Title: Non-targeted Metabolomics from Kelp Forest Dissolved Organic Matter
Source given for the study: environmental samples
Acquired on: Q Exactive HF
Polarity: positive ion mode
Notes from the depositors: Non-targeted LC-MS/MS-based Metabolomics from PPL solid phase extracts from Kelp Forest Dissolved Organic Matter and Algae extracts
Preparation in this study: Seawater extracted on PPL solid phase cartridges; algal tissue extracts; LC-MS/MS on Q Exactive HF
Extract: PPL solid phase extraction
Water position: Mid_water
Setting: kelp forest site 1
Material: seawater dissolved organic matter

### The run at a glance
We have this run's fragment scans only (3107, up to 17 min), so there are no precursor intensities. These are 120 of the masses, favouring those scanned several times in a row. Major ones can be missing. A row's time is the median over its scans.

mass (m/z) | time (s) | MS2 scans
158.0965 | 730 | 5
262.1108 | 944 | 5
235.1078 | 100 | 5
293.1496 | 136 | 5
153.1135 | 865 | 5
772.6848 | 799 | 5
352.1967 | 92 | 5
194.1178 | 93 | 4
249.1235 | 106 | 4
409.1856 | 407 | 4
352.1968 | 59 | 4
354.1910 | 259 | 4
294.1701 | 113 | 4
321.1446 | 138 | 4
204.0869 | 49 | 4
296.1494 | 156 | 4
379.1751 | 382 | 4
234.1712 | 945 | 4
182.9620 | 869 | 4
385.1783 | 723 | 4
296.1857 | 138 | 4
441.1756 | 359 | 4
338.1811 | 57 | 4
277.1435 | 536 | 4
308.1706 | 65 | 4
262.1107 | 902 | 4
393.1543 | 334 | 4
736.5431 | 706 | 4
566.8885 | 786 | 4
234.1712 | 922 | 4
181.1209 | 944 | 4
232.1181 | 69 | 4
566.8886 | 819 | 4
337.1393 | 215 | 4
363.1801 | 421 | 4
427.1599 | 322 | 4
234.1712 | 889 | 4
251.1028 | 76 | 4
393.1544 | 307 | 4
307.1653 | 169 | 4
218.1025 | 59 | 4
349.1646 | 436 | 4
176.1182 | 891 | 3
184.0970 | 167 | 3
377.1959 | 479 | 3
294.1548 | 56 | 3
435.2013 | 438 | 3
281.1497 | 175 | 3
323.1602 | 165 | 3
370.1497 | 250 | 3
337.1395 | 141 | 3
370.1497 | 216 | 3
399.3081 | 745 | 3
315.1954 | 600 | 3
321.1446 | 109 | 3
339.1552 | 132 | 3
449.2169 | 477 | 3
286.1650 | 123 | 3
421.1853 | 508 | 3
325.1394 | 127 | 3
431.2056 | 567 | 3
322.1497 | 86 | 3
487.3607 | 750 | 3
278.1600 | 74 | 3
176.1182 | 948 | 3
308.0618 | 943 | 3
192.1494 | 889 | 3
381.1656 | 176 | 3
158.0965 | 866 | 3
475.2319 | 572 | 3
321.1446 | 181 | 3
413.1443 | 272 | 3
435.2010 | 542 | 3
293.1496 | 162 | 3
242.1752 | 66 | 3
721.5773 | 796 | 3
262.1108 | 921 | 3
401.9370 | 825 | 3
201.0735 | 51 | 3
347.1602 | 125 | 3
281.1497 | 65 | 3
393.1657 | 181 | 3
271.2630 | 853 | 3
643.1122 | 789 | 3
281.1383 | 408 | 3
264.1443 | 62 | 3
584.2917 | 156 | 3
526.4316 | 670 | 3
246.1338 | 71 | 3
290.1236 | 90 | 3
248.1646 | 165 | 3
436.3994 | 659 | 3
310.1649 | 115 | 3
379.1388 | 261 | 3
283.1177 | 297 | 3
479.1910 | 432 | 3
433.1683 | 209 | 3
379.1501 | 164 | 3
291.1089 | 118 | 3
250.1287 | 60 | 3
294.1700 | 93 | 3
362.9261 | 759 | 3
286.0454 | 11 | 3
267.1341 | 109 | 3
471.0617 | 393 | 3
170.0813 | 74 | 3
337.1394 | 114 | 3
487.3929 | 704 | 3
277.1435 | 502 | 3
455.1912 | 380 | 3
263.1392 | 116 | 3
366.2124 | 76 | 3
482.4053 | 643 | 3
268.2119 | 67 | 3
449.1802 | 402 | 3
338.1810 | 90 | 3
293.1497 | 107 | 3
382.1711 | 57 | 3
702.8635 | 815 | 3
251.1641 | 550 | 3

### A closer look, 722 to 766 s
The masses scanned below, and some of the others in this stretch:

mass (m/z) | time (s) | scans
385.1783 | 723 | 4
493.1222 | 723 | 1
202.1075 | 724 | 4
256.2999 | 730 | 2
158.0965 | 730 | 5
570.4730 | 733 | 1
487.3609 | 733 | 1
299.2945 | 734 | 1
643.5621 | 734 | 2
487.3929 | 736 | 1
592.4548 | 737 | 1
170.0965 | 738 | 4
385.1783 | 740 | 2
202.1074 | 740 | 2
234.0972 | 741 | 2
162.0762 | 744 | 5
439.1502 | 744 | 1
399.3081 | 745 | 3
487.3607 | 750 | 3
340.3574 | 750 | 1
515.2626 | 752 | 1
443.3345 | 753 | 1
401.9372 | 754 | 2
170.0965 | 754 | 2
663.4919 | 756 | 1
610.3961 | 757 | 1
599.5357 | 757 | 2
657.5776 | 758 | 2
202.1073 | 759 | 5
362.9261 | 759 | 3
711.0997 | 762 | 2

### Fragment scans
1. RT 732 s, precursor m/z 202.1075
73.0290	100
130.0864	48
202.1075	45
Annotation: The ion is C9H16NO4+. Confidence 0.99. Class: Carboxylic acids and derivatives.
Peaks:
- 73.0290 C3H5O2+
- 130.0864 C6H12NO2+ loss of C3H4O2
- 202.1075 precursor

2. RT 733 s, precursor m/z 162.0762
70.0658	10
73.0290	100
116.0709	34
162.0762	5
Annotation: The ion is C6H12NO4+. Confidence 0.99.
Peaks:
- 70.0658 C4H8N+ loss of C2H4O4
- 73.0290 C3H5O2+ loss of C3H7NO2
- 116.0709 C5H10NO2+ loss of CH2O2
- 162.0762 precursor

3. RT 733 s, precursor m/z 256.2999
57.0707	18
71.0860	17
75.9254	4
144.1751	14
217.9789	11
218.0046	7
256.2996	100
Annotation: The ion is C17H38N+. Confidence 1.00.
Peaks:
- 57.0707 C4H9+
- 71.0860 C5H11+
- 144.1751 C9H22N+
- 256.2996 precursor

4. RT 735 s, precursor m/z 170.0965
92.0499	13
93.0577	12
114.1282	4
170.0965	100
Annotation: The ion is C12H12N+. Confidence 1.00.
Peaks:
- 92.0499 C6H6N+ loss of C6H6
- 93.0577 C6H7N+•
- 170.0965 precursor

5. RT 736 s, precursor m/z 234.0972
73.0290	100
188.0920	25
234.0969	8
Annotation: The ion is C9H16NO6+. Confidence 0.99. Class: Carboxylic acids and derivatives.
Chance of each structure for C9H15NO6 [M+H]+:
- 2-[bis(2-formyloxyethyl)amino]ethyl formate, O=COCCN(CCOC=O)CCOC=O, p=0.42
- 3-[bis(2-formyloxyethyl)amino]propanoic acid, O=COCCN(CCOC=O)CCC(=O)O, p=0.05
- 3-[bis(2-carboxyethyl)amino]propanoic acid, O=C(O)CCN(CCC(=O)O)CCC(=O)O, p=0.04
- other, p=0.49
Peaks:
- 73.0290 C3H5O2+
- 188.0920 C8H14NO4+ loss of CH2O2
- 234.0969 precursor

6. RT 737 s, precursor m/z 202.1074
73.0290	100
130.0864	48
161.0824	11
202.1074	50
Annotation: The ion is C9H16NO4+. Confidence 0.99.
Peaks:
- 73.0290 C3H5O2+
- 130.0864 C6H12NO2+ loss of C3H4O2
- 202.1074 precursor

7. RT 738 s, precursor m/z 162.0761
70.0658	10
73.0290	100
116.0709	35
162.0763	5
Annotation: The ion is C6H12NO4+. Confidence 0.99.
Peaks:
- 70.0658 C4H8N+ loss of C2H4O4
- 73.0290 C3H5O2+ loss of C3H7NO2
- 116.0709 C5H10NO2+ loss of CH2O2
- 162.0763 precursor

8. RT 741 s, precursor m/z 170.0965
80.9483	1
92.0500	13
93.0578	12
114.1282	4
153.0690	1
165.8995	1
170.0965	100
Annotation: The ion is C12H12N+. Confidence 1.00.
Peaks:
- 92.0500 C6H6N+ loss of C6H6
- 93.0578 C6H7N+•
- 170.0965 precursor

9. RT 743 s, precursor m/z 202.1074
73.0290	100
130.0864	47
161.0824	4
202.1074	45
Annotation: The ion is C9H16NO4+. Confidence 0.99. Class: Carboxylic acids and derivatives.
Peaks:
- 73.0290 C3H5O2+
- 130.0864 C6H12NO2+ loss of C3H4O2
- 202.1074 precursor

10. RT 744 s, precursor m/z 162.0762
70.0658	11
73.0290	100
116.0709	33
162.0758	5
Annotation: The ion is C6H12NO4+. Confidence 0.99.
Peaks:
- 70.0658 C4H8N+ loss of C2H4O4
- 73.0290 C3H5O2+ loss of C3H7NO2
- 116.0709 C5H10NO2+ loss of CH2O2
- 162.0758 precursor

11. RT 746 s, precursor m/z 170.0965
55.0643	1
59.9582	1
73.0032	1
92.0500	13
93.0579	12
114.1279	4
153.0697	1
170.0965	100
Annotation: The ion is C12H12N+. Confidence 1.00.
Peaks:
- 92.0500 C6H6N+ loss of C6H6
- 93.0579 C6H7N+•
- 153.0697 C12H9+ loss of NH3
- 170.0965 precursor

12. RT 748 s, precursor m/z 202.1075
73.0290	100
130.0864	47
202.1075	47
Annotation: The ion is C9H16NO4+. Confidence 0.99.
Peaks:
- 73.0290 C3H5O2+
- 130.0864 C6H12NO2+ loss of C3H4O2
- 202.1075 precursor

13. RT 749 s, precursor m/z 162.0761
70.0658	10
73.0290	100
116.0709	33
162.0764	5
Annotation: The ion is C6H12NO4+. Confidence 0.99.
Peaks:
- 70.0658 C4H8N+ loss of C2H4O4
- 73.0290 C3H5O2+ loss of C3H7NO2
- 116.0709 C5H10NO2+ loss of CH2O2
- 162.0764 precursor

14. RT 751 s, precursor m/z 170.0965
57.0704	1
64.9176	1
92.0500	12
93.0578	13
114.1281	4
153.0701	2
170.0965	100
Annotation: The ion is C12H12N+. Confidence 1.00.
Peaks:
- 92.0500 C6H6N+ loss of C6H6
- 93.0578 C6H7N+•
- 153.0701 C12H9+ loss of NH3
- 170.0965 precursor

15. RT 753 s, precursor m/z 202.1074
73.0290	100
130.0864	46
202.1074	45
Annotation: The ion is C9H16NO4+. Confidence 0.99.
Peaks:
- 73.0290 C3H5O2+
- 130.0864 C6H12NO2+ loss of C3H4O2
- 202.1074 precursor

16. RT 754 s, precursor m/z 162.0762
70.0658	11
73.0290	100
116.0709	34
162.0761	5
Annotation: The ion is C6H12NO4+. Confidence 0.99.
Peaks:
- 70.0658 C4H8N+ loss of C2H4O4
- 73.0290 C3H5O2+ loss of C3H7NO2
- 116.0709 C5H10NO2+ loss of CH2O2
- 162.0761 precursor

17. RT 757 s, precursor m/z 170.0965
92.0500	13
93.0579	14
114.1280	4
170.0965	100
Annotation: The ion is C12H12N+. Confidence 1.00.
Peaks:
- 92.0500 C6H6N+ loss of C6H6
- 93.0579 C6H7N+•
- 170.0965 precursor

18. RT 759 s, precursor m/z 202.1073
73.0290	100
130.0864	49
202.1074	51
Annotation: The ion is C9H16NO4+. Confidence 0.99.
Peaks:
- 73.0290 C3H5O2+
- 130.0864 C6H12NO2+ loss of C3H4O2
- 202.1074 precursor

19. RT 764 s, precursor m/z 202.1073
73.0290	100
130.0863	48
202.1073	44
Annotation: The ion is C9H16NO4+. Confidence 0.99.
Peaks:
- 73.0290 C3H5O2+
- 130.0863 C6H12NO2+ loss of C3H4O2
- 202.1073 precursor

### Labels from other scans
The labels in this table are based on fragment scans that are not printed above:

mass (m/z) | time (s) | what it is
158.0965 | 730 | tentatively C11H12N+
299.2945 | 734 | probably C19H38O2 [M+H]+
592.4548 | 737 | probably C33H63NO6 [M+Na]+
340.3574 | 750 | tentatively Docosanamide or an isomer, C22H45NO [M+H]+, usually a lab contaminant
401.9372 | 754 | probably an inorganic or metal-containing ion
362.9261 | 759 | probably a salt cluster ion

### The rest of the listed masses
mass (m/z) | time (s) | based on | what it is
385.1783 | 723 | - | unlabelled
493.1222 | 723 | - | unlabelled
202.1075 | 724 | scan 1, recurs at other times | C9H16NO4+ (perhaps background, or a peak's tail)
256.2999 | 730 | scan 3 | C17H38N+
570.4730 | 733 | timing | probably [M+H]+ of the molecule that gives 592.4548 (C33H63NO6)
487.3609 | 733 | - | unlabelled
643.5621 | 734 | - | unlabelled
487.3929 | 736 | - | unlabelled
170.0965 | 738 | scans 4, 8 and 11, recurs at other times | C12H12N+ (perhaps background, or a peak's tail)
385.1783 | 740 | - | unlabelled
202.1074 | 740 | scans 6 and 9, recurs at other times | C9H16NO4+ (perhaps background, or a peak's tail)
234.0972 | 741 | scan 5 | C9H16NO6+
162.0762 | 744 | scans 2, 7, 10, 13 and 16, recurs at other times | C6H12NO4+ (perhaps background, or a peak's tail)
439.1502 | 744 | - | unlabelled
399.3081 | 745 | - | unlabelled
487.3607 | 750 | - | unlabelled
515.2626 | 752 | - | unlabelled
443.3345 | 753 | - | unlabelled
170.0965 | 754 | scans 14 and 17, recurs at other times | C12H12N+ (perhaps background, or a peak's tail)
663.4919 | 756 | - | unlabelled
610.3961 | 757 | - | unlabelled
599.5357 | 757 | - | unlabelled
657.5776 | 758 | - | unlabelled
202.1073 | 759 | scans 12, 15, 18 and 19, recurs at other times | C9H16NO4+ (perhaps background, or a peak's tail)
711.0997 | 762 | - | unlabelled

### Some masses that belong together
- At 737 s, 2 masses probably come from one molecule, C33H63NO6: 592.4548 [M+Na]+ and 570.4730 [M+H]+.